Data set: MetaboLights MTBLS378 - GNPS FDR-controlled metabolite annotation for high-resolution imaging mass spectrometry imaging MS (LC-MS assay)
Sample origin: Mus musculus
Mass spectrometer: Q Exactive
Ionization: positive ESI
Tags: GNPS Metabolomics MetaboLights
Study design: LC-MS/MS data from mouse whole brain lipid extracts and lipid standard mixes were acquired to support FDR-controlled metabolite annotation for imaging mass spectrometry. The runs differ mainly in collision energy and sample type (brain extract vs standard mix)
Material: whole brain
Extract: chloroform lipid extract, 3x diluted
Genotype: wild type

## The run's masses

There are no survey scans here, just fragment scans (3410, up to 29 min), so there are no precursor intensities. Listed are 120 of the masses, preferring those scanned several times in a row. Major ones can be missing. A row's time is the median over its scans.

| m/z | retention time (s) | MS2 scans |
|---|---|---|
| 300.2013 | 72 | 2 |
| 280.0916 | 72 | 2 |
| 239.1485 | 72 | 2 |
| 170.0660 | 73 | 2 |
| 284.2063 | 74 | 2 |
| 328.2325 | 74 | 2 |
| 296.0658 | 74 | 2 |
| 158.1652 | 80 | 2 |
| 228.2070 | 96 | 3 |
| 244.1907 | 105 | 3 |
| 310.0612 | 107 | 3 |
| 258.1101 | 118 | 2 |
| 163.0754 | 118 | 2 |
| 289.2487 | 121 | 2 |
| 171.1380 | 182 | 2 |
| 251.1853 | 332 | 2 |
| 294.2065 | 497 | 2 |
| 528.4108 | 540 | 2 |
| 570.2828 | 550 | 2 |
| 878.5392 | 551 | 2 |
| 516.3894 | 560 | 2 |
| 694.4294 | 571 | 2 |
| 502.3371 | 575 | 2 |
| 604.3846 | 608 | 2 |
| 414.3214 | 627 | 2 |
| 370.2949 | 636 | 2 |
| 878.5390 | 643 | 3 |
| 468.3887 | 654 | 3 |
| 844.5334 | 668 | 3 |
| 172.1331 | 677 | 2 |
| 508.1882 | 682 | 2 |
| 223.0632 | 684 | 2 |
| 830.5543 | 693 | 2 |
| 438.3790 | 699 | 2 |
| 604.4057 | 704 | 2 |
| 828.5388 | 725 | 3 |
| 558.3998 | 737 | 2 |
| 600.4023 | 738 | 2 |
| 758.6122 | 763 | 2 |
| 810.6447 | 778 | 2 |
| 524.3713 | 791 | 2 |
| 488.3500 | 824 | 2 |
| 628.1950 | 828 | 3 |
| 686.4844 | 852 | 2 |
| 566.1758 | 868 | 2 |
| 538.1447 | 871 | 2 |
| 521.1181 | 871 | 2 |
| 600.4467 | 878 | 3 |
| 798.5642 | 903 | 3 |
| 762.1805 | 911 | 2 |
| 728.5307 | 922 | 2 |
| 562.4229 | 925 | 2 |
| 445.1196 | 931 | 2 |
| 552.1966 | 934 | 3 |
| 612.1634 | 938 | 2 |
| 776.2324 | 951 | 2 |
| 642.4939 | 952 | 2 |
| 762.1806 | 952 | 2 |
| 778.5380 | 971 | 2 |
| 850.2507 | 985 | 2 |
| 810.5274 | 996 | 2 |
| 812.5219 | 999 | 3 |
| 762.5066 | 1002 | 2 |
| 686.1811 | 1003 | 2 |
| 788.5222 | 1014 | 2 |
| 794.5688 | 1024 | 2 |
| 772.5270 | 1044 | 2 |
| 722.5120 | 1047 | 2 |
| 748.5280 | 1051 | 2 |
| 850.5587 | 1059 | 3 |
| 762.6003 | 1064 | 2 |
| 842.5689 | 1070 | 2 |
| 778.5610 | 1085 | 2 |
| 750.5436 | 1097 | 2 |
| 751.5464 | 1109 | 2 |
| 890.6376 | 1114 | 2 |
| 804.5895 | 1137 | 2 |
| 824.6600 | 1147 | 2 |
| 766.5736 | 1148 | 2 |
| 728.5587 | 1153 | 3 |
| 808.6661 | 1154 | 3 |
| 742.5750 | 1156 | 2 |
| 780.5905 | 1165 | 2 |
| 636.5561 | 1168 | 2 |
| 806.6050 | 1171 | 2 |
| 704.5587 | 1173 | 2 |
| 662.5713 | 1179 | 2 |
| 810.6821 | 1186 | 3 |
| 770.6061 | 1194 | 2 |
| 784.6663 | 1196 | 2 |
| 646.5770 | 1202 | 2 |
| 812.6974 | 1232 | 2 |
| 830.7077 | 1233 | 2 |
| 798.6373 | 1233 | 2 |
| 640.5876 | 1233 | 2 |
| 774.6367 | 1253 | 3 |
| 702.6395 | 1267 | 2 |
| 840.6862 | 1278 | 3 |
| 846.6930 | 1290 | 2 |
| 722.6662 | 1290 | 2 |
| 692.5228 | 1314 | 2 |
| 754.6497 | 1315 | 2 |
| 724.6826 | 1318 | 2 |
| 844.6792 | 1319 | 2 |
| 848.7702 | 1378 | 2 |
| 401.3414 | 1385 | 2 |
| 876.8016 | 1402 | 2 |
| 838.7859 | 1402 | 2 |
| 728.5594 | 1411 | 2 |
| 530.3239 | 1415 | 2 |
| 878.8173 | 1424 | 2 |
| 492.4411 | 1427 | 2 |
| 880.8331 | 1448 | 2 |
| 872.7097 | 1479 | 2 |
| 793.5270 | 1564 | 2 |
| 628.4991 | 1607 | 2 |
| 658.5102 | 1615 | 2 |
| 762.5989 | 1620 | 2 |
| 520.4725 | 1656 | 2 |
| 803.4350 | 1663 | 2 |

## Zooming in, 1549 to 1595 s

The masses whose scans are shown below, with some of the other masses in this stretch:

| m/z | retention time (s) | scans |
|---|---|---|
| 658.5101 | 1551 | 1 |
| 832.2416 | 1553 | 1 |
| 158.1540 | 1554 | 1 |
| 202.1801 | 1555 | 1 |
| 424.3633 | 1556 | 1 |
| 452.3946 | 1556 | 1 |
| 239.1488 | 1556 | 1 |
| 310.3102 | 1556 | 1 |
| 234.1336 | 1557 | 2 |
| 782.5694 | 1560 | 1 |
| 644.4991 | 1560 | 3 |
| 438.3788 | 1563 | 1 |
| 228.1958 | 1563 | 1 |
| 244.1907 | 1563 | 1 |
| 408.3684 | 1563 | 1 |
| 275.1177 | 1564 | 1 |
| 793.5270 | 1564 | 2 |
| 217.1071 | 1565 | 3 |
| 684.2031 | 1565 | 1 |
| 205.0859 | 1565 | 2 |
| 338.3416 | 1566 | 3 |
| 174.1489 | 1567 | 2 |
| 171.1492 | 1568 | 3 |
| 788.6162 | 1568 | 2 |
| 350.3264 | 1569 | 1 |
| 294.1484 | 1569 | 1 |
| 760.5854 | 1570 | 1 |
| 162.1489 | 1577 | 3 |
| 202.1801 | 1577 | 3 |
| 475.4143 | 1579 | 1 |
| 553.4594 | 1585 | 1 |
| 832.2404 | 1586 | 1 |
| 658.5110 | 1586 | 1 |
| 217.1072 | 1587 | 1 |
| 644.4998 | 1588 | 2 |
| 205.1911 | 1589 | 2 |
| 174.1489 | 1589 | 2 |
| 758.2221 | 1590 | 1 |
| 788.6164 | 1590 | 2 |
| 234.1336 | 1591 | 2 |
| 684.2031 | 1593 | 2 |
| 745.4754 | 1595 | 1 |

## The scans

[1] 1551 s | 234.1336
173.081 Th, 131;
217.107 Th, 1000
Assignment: The ion is C10H20NO5+. (p = 1.00).
Annotated peaks:
- 217.107 C10H17O5+ loss of NH3
- 173.081 C8H13O4+ loss of C2H7NO

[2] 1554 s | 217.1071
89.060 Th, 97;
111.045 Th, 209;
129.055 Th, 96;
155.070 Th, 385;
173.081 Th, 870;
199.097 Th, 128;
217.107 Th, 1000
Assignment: The ion is C10H17O5+. (p = 0.93).
Annotated peaks:
- 217.107 precursor
- 199.097 C10H15O4+ loss of H2O
- 173.081 C8H13O4+ loss of C2H4O
- 155.070 C8H11O3+ loss of C2H6O2
- 129.055 C6H9O3+ loss of C4H8O2
- 111.045 C6H7O2+ loss of C4H10O3
- 89.060 C4H9O2+ loss of C6H8O3

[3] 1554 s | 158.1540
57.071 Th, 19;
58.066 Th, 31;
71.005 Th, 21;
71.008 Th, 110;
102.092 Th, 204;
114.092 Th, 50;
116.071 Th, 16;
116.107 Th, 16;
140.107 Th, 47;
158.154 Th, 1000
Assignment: Ion C9H20NO+, likely [M+H]+ of C9H19NO; structure open. (p = 0.92).
Annotated peaks:
- 158.154 precursor
- 116.107 C6H14NO+ loss of C3H6
- 114.092 C6H12NO+ loss of C3H8
- 102.092 C5H12NO+ loss of C4H8
- 58.066 C3H8N+ loss of C6H12O
- 57.071 C4H9+ loss of C5H11NO

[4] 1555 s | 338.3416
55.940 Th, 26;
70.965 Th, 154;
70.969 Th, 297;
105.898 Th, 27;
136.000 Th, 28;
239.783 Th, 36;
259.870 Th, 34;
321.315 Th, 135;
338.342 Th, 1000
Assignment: The ion is C22H44NO+. A better scan would help confirm this.

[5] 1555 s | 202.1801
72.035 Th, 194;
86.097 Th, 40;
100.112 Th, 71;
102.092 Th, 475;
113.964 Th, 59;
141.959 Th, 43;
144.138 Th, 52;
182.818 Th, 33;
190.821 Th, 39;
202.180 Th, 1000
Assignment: The ion is C11H24NO2+. (p = 0.99).
Annotated peaks:
- 202.180 precursor
- 144.138 C8H18NO+ loss of C3H6O
- 102.092 C5H12NO+ loss of C6H12O
- 100.112 C6H14N+ loss of C5H10O2
- 86.097 C5H12N+ loss of C6H12O2
Candidates, with the chance of each:
- Cyclohexyl isovalerate, CC(C)CC(=O)OC1CCCCC1 as [M+NH4]+ (18%)
- 4-Hydroxy-1-(2-hydroxyethyl)-2,2,6,6-tetramethylpiperidine, CC1(C)CC(O)CC(C)(C)N1CCO as [M+H]+ (4%)
- 2-Hexenyl 2-methylbutyrate, CCCC=CCOC(=O)C(C)CC as [M+NH4]+ (3%)
- something else (75%)

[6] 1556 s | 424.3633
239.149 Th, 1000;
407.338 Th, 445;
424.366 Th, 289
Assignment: Likely Laureth-5, CCCCCCCCCCCCOCCOCCOCCOCCOCCO or a close isomer (C22H46O6, [M+NH4]+). (p = 0.81).
Annotated peaks:
- 424.366 precursor
- 407.338 C22H47O6+ loss of NH3
- 239.149 C10H23O6+ loss of C12H27N

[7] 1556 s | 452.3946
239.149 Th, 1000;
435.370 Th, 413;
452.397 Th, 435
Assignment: Likely CCCCCCCCCCCCCCOCCOCCOCCOCCOCCO or a close isomer (C24H50O6, [M+NH4]+). (p = 0.70). Likely class: Organooxygen compounds. A better scan would help confirm this.
Annotated peaks:
- 452.397 precursor
- 435.370 C24H51O6+ loss of NH3
- 239.149 C10H23O6+

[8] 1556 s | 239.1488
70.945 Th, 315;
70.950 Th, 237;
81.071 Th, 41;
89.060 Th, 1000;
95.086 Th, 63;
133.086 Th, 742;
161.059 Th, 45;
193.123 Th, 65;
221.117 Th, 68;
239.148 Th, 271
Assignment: Likely pentaethylene glycol, OCCOCCOCCOCCOCCO or a close isomer (C10H22O6, [M+H]+). (p = 0.80). Likely class: Organooxygen compounds.
Annotated peaks:
- 239.148 precursor
- 133.086 C6H13O3+ loss of C4H10O3
- 95.086 C7H11+
- 89.060 C4H9O2+ loss of C6H14O4
- 81.071 C6H9+
Candidates for C10H22O6 [M+H]+, with the chance of each:
- pentaethylene glycol, OCCOCCOCCOCCOCCO (43%)
- something else (57%)

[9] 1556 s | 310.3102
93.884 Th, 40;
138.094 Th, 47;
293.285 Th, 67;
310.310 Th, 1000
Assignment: Tentative composition C20H40NO+.

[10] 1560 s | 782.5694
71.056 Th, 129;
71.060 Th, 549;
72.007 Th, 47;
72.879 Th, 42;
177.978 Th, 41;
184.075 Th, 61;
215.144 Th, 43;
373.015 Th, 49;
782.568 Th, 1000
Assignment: The ion is C42H82NNaO8P+. A better scan would help confirm this.

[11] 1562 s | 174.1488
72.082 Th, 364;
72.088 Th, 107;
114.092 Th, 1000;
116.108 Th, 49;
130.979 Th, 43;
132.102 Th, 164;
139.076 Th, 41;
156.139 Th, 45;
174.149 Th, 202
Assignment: Ion C9H20NO2+, likely [M+H]+ of C9H19NO2; structure open. (p = 0.97).
Annotated peaks:
- 174.149 precursor
- 156.139 C9H18NO+ loss of H2O
- 132.102 C6H14NO2+ loss of C3H6
- 116.108 C6H14NO+ loss of C3H6O
- 114.092 C6H12NO+ loss of C3H8O
- 72.082 C4H10N+ loss of C5H10O2
Candidates for C9H19NO2 [M+H]+, with the chance of each:
- CC(=O)CC(C)NC(C)(C)CO (in silico) (14%)
- something else (86%)

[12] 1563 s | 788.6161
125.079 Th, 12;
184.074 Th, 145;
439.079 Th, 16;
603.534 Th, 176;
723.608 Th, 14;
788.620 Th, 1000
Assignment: phosphatidylcholine; PC 36:1; C44H86NO8P; [M+H]+.
Annotated peaks:
- 788.620 precursor
- 603.534 C39H71O4+
- 184.074 C5H15NO4P+

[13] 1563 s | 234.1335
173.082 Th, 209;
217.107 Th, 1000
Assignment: [M+NH4]+ of C10H16O5, probably Lactone G (AA-DEG), O=C1CCCCC(=O)OCCOCCO1. A better scan would help confirm this. (p = 0.84).
Annotated peaks:
- 217.107 C10H17O5+ loss of NH3
- 173.082 C8H13O4+ loss of C2H7NO
Candidates for C10H16O5 [M+NH4]+, with the chance of each:
- Lactone G (AA-DEG), O=C1CCCCC(=O)OCCOCCO1 (84%)
- something else (16%)

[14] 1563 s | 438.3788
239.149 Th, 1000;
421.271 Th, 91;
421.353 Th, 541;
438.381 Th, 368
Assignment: Tentative composition C23H52NO6+. A better scan would help confirm this. (p = 0.79).
Annotated peaks:
- 438.381 precursor
- 421.353 C23H49O6+ loss of NH3
- 239.149 C10H23O6+ loss of C13H29N
Candidates for C23H48O6 [M+NH4]+, with the chance of each:
- 2-[2-[2-[2-(2-tridecoxyethoxy)ethoxy]ethoxy]ethoxy]ethanol, CCCCCCCCCCCCCOCCOCCOCCOCCOCCO (15%)
- CCCCCCCCCCCC(C)OCCOCCOCCOCCOCCO (in silico) (8%)
- something else (77%)

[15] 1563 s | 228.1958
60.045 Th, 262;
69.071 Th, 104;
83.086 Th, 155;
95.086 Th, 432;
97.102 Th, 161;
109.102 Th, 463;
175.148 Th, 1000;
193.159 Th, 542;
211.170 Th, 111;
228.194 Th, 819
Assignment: The ion is C13H26NO2+. (p = 1.00).
Annotated peaks:
- 228.194 precursor
- 211.170 C13H23O2+ loss of NH3
- 193.159 C13H21O+ loss of H2O + NH3
- 175.148 C13H19+ loss of 2 H2O + NH3
- 109.102 C8H13+ loss of C5H13NO2
- 97.102 C7H13+ loss of C6H13NO2
- 95.086 C7H11+ loss of C6H15NO2
- 83.086 C6H11+ loss of C7H15NO2
- 69.071 C5H9+ loss of C8H17NO2
- 60.045 C2H6NO+ loss of C11H20O

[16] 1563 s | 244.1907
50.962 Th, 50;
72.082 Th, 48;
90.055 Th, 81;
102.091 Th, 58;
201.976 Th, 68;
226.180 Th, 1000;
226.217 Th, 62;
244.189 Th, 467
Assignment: Tentative composition C13H26NO3+. (p = 0.89).
Annotated peaks:
- 244.189 precursor
- 226.180 C13H24NO2+ loss of H2O
- 102.091 C5H12NO+ loss of C8H14O2
- 90.055 C3H8NO2+ loss of C10H18O
- 72.082 C4H10N+ loss of C9H16O3

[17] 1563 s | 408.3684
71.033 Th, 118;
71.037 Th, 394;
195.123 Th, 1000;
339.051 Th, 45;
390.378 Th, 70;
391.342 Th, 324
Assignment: Tentative composition C22H50NO5+. (p = 0.74).
Annotated peaks:
- 391.342 C22H47O5+ loss of NH3
- 195.123 C8H19O5+

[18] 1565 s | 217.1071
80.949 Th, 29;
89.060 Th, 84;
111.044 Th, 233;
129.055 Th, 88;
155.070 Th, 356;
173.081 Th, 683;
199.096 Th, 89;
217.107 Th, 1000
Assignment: [M+H]+ of C10H16O5; a weak lead is Lactone G (AA-DEG), O=C1CCCCC(=O)OCCOCCO1 or something close to it. (p = 0.64).
Annotated peaks:
- 217.107 precursor
- 199.096 C10H15O4+ loss of H2O
- 173.081 C8H13O4+ loss of C2H4O
- 155.070 C8H11O3+ loss of C2H6O2
- 129.055 C6H9O3+ loss of C4H8O2
- 111.044 C6H7O2+ loss of C4H10O3
- 89.060 C4H9O2+ loss of C6H8O3
Candidates, with the chance of each:
- Lactone G (AA-DEG), O=C1CCCCC(=O)OCCOCCO1 as [M+H]+ (32%)
- bis(2-hydroxyethyl) hexanedioate, O=C(CCCCC(=O)OCCO)OCCO as [M+H-H2O]+ (7%)
- 6-[2-(2-hydroxyethoxy)ethoxy]-6-oxohexanoic acid, O=C(O)CCCCC(=O)OCCOCCO as [M+H-H2O]+ (6%)
- something else (55%)

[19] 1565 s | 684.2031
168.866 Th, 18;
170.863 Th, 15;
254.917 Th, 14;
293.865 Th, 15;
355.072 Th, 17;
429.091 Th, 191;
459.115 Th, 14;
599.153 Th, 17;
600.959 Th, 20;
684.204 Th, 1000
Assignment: Likely siloxane background ion. A better scan would help confirm this. (p = 0.93)

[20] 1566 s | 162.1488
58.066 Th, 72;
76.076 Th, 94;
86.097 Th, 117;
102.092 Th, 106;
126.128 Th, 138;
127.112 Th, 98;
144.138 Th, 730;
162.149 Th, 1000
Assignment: The ion is C8H20NO2+. (p = 0.99).
Annotated peaks:
- 162.149 precursor
- 144.138 C8H18NO+ loss of H2O
- 127.112 C8H15O+ loss of H2O + NH3
- 126.128 C8H16N+ loss of 2 H2O
- 102.092 C5H12NO+ loss of C3H8O
- 86.097 C5H12N+ loss of C3H8O2
- 76.076 C3H10NO+ loss of C5H10O
- 58.066 C3H8N+ loss of C5H12O2

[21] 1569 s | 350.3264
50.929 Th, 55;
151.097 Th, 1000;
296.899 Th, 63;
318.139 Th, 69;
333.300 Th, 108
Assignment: Likely 2-[2-(2-tridecoxyethoxy)ethoxy]ethanol, CCCCCCCCCCCCCOCCOCCOCCO or a close isomer (C19H40O4, [M+NH4]+). (p = 0.71).
Annotated peaks:
- 333.300 C19H41O4+ loss of NH3
- 151.097 C6H15O4+ loss of C13H29N

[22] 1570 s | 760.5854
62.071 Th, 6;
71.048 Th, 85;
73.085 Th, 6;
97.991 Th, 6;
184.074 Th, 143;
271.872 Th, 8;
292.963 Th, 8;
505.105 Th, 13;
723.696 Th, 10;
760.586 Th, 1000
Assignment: phosphatidylcholine; PC 34:1; C42H82NO8P; [M+H]+.
Annotated peaks:
- 760.586 precursor
- 184.074 C5H15NO4P+

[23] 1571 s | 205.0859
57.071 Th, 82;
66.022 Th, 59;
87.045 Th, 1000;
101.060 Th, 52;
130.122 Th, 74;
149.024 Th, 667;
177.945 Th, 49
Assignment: The ion is C12H13O3+. (p = 0.98).
Annotated peaks:
- 149.024 C8H5O3+ loss of C4H8
- 101.060 C5H9O2+ loss of C7H4O
- 87.045 C4H7O2+ loss of C8H6O
- 57.071 C4H9+ loss of C8H4O3

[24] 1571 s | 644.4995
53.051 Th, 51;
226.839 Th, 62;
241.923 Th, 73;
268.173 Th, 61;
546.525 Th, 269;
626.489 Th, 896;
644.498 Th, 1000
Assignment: Probably CerP 36:2;O2, C36H70NO6P, as [M+H]+. A better scan would help confirm this. (p = 0.75).
Annotated peaks:
- 644.498 precursor
- 626.489 C36H69NO5P+ loss of H2O
- 546.525 C36H68NO2+ loss of H3PO4

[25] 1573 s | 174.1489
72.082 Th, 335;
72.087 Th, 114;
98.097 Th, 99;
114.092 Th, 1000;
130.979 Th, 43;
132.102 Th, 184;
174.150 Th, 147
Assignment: Ion C9H20NO2+, likely [M+H]+ of C9H19NO2; structure open. (p = 0.96).
Annotated peaks:
- 174.150 precursor
- 132.102 C6H14NO2+ loss of C3H6
- 114.092 C6H12NO+ loss of C3H8O
- 98.097 C6H12N+ loss of C3H8O2
- 72.082 C4H10N+ loss of C5H10O2
Candidates for C9H19NO2 [M+H]+, with the chance of each:
- CC(=O)CC(C)NC(C)(C)CO (in silico) (14%)
- something else (86%)

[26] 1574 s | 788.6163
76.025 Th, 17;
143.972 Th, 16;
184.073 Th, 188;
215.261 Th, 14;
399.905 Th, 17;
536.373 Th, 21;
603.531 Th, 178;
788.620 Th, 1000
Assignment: phosphatidylcholine; PC 36:1; C44H86NO8P; [M+H]+. Sum composition; the individual chains are not resolved.
Annotated peaks:
- 788.620 precursor
- 603.531 C39H71O4+
- 536.373 C27H55NO7P+
- 184.073 C5H15NO4P+

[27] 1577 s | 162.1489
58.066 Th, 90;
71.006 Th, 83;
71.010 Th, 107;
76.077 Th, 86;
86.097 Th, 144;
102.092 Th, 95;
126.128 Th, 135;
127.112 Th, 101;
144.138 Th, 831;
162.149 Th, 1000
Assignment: The ion is C8H20NO2+. (p = 0.99).
Annotated peaks:
- 162.149 precursor
- 144.138 C8H18NO+ loss of H2O
- 127.112 C8H15O+ loss of H2O + NH3
- 126.128 C8H16N+ loss of 2 H2O
- 102.092 C5H12NO+ loss of C3H8O
- 86.097 C5H12N+ loss of C3H8O2
- 76.077 C3H10NO+ loss of C5H10O
- 58.066 C3H8N+ loss of C5H12O2

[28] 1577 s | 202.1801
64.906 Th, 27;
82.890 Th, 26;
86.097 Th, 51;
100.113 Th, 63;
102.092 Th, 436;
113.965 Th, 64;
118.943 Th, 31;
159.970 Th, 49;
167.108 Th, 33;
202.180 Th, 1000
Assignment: The ion is C11H24NO2+. (p = 0.99).
Annotated peaks:
- 202.180 precursor
- 102.092 C5H12NO+ loss of C6H12O
- 100.113 C6H14N+ loss of C5H10O2
- 86.097 C5H12N+ loss of C6H12O2
Candidates, with the chance of each:
- Cyclohexyl isovalerate, CC(C)CC(=O)OC1CCCCC1 as [M+NH4]+ (18%)
- 4-Hydroxy-1-(2-hydroxyethyl)-2,2,6,6-tetramethylpiperidine, CC1(C)CC(O)CC(C)(C)N1CCO as [M+H]+ (4%)
- 2-Hexenyl 2-methylbutyrate, CCCC=CCOC(=O)C(C)CC as [M+NH4]+ (3%)
- something else (75%)

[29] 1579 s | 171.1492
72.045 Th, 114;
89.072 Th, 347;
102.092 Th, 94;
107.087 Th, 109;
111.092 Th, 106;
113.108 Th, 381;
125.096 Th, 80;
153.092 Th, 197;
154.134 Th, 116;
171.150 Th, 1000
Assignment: Ion C9H19N2O+, likely [M+H]+ of C9H18N2O; structure open. (p = 0.81).
Annotated peaks:
- 171.150 precursor
- 125.096 C8H13O+ loss of CH6N2
- 113.108 C6H13N2+ loss of C3H6O
- 111.092 C6H11N2+ loss of C3H8O
- 107.087 C8H11+
- 102.092 C5H12NO+ loss of C4H7N
- 89.072 C3H9N2O+ loss of C6H10
- 72.045 C3H6NO+ loss of C6H13N

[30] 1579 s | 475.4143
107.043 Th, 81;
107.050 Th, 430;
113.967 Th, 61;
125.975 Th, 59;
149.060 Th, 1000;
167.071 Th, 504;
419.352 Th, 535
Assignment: [M+H]+ of C31H54O3; a weak lead is octadecyl 3-(3-tert-butyl-4-hydroxyphenyl)propanoate, CCCCCCCCCCCCCCCCCCOC(=O)CCc1ccc(O)c(C(C)(C)C)c1 or something close to it. (p = 0.52). Likely class: Fatty Acyls.
Annotated peaks:
- 419.352 C27H47O3+ loss of C4H8
- 167.071 C9H11O3+
- 149.060 C9H9O2+
- 107.050 C7H7O+
Candidates for C31H54O3 [M+H]+, with the chance of each:
- octadecyl 3-(3-tert-butyl-4-hydroxyphenyl)propanoate, CCCCCCCCCCCCCCCCCCOC(=O)CCc1ccc(O)c(C(C)(C)C)c1 (35%)
- tetradecyl 3-(3,5-ditert-butyl-4-hydroxyphenyl)propanoate, CCCCCCCCCCCCCCOC(=O)CCc1cc(C(C)(C)C)c(O)c(C(C)(C)C)c1 (6%)
- octadecan-2-yl 3-(3-tert-butyl-4-hydroxyphenyl)propanoate, CCCCCCCCCCCCCCCCC(C)OC(=O)CCc1ccc(O)c(C(C)(C)C)c1 (4%)
- octadecyl 3-(2-tert-butyl-4-hydroxyphenyl)propanoate, CCCCCCCCCCCCCCCCCCOC(=O)CCc1ccc(O)cc1C(C)(C)C (4%)
- something else (51%)

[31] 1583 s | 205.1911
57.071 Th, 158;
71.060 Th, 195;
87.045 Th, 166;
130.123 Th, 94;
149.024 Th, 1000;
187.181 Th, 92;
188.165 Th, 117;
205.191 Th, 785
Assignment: Losses from the precursor: NH3 to 188.165. Fragments with one fitting formula: 57.071 C4H9+.

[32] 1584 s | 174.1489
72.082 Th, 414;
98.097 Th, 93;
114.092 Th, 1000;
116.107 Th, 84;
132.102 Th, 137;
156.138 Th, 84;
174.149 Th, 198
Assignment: Ion C9H20NO2+, likely [M+H]+ of C9H19NO2; structure open. (p = 0.97).
Annotated peaks:
- 174.149 precursor
- 156.138 C9H18NO+ loss of H2O
- 132.102 C6H14NO2+ loss of C3H6
- 116.107 C6H14NO+ loss of C3H6O
- 114.092 C6H12NO+ loss of C3H8O
- 98.097 C6H12N+ loss of C3H8O2
- 72.082 C4H10N+ loss of C5H10O2
Candidates for C9H19NO2 [M+H]+, with the chance of each:
- CC(=O)CC(C)NC(C)(C)CO (in silico) (14%)
- something else (86%)

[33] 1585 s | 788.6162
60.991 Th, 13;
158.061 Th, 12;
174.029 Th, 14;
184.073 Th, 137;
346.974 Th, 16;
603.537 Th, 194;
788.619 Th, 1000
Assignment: Lipid: PC 36:1 (C44H86NO8P, [M+H]+).
Annotated peaks:
- 788.619 precursor
- 603.537 C39H71O4+
- 184.073 C5H15NO4P+
- 158.061 C10H8NO+
- 60.991 CHO3+

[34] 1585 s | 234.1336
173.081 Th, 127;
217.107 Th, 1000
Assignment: The ion is C10H20NO5+. (p = 1.00).
Annotated peaks:
- 217.107 C10H17O5+ loss of NH3
- 173.081 C8H13O4+ loss of C2H7NO

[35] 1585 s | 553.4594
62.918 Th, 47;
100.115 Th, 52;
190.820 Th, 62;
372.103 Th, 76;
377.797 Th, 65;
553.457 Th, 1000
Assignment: The ion is C35H62NaO3+. Another ion of the same compound would help confirm this.

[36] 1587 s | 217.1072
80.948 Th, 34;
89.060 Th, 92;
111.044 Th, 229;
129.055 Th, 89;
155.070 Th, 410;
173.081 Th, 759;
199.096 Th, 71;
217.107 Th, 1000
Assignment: The ion is C10H17O5+. (p = 0.93).
Annotated peaks:
- 217.107 precursor
- 199.096 C10H15O4+ loss of H2O
- 173.081 C8H13O4+ loss of C2H4O
- 155.070 C8H11O3+ loss of C2H6O2
- 129.055 C6H9O3+ loss of C4H8O2
- 111.044 C6H7O2+ loss of C4H10O3
- 89.060 C4H9O2+ loss of C6H8O3

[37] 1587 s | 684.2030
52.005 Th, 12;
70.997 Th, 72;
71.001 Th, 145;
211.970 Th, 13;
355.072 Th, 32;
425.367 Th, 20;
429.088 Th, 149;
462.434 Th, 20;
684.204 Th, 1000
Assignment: Likely siloxane background ion. (p = 0.95)

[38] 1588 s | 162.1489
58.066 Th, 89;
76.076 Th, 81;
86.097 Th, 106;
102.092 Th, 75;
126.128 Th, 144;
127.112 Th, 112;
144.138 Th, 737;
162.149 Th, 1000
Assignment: The ion is C8H20NO2+. (p = 0.99).
Annotated peaks:
- 162.149 precursor
- 144.138 C8H18NO+ loss of H2O
- 127.112 C8H15O+ loss of H2O + NH3
- 126.128 C8H16N+ loss of 2 H2O
- 102.092 C5H12NO+ loss of C3H8O
- 86.097 C5H12N+ loss of C3H8O2
- 76.076 C3H10NO+ loss of C5H10O
- 58.066 C3H8N+ loss of C5H12O2

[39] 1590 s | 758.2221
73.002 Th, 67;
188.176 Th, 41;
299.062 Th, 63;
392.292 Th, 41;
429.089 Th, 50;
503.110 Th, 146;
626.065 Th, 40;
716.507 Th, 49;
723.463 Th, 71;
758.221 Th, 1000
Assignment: Likely siloxane background ion. A better scan would help confirm this. (p = 0.93)

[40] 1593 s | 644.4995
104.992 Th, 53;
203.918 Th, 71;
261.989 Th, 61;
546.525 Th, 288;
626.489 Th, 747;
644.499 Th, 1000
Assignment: Probably CerP 36:2;O2, C36H70NO6P, as [M+H]+. A better scan would help confirm this. (p = 0.75).
Annotated peaks:
- 644.499 precursor
- 626.489 C36H69NO5P+ loss of H2O
- 546.525 C36H68NO2+ loss of H3PO4

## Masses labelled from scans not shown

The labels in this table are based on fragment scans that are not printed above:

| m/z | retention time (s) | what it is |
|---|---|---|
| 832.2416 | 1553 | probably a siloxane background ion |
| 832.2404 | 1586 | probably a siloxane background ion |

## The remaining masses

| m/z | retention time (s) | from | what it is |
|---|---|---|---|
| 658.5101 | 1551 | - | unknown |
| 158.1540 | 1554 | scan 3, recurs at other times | probably C9H19NO [M+H]+ (perhaps background, or a peak's tail) |
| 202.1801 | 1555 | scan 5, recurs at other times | C11H24NO2+ (perhaps background, or a peak's tail) |
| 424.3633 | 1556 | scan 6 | likely Laureth-5 or an isomer, C22H46O6 [M+NH4]+, usually a lab contaminant |
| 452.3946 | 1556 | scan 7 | likely CCCCCCCCCCCCCCOCCOCCOCCOCCOCCO or an isomer, C24H50O6 [M+NH4]+, usually a lab contaminant |
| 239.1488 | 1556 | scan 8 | likely pentaethylene glycol or an isomer, C10H22O6 [M+H]+, usually a lab contaminant |
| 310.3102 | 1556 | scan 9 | tentatively C20H40NO+ |
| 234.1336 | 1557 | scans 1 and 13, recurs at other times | likely Lactone G (AA-DEG), C10H16O5 [M+NH4]+, usually a lab contaminant (perhaps background, or a peak's tail) |
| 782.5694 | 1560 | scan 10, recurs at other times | probably C42H82NNaO8P+ (perhaps background, or a peak's tail) |
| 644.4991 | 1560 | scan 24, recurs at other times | likely CerP 36:2;O2, C36H70NO6P [M+H]+ (perhaps background, or a peak's tail) |
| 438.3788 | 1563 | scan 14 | tentatively C23H52NO6+ |
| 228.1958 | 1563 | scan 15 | C13H26NO2+ |
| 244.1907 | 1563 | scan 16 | tentatively C13H26NO3+ |
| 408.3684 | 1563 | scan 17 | tentatively C22H50NO5+ |
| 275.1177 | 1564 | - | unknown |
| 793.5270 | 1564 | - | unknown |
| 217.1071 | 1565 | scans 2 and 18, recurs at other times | tentatively Lactone G (AA-DEG) or an isomer, C10H16O5 [M+H]+, usually a lab contaminant (perhaps background, or a peak's tail) |
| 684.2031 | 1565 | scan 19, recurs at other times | probably a siloxane background ion (perhaps background, or a peak's tail) |
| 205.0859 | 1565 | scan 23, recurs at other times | C12H13O3+ (perhaps background, or a peak's tail) |
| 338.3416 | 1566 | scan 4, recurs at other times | probably C22H44NO+ (perhaps background, or a peak's tail) |
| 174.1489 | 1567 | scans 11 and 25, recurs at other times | probably C9H19NO2 [M+H]+ (perhaps background, or a peak's tail) |
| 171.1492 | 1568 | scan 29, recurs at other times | probably C9H18N2O [M+H]+ (perhaps background, or a peak's tail) |
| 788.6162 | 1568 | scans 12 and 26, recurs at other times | PC 36:1, C44H86NO8P [M+H]+ (perhaps background, or a peak's tail) |
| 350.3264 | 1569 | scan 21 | likely 2-[2-(2-tridecoxyethoxy)ethoxy]ethanol or an isomer, C19H40O4 [M+NH4]+, usually a lab contaminant |
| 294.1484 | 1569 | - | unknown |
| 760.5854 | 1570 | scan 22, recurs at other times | PC 34:1, C42H82NO8P [M+H]+ (perhaps background, or a peak's tail) |
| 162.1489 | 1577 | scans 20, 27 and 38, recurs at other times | C8H20NO2+ (perhaps background, or a peak's tail) |
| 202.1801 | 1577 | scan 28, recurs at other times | C11H24NO2+ (perhaps background, or a peak's tail) |
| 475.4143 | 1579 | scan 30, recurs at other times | tentatively octadecyl 3-(3-tert-butyl-4-hydroxyphenyl)propanoate or an isomer, C31H54O3 [M+H]+, usually a lab contaminant (perhaps background, or a peak's tail) |
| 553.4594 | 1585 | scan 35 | probably C35H62NaO3+ |
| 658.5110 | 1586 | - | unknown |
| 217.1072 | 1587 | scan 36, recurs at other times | C10H17O5+ (perhaps background, or a peak's tail) |
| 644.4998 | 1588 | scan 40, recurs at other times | likely CerP 36:2;O2, C36H70NO6P [M+H]+ (perhaps background, or a peak's tail) |
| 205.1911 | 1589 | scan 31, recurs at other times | unknown (perhaps background, or a peak's tail) |
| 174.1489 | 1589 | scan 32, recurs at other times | probably C9H19NO2 [M+H]+ (perhaps background, or a peak's tail) |
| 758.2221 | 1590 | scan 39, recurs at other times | probably a siloxane background ion (perhaps background, or a peak's tail) |
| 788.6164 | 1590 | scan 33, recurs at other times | PC 36:1, C44H86NO8P [M+H]+ (perhaps background, or a peak's tail) |
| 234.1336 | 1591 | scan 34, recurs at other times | C10H20NO5+ (perhaps background, or a peak's tail) |
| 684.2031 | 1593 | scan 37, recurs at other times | probably a siloxane background ion (perhaps background, or a peak's tail) |
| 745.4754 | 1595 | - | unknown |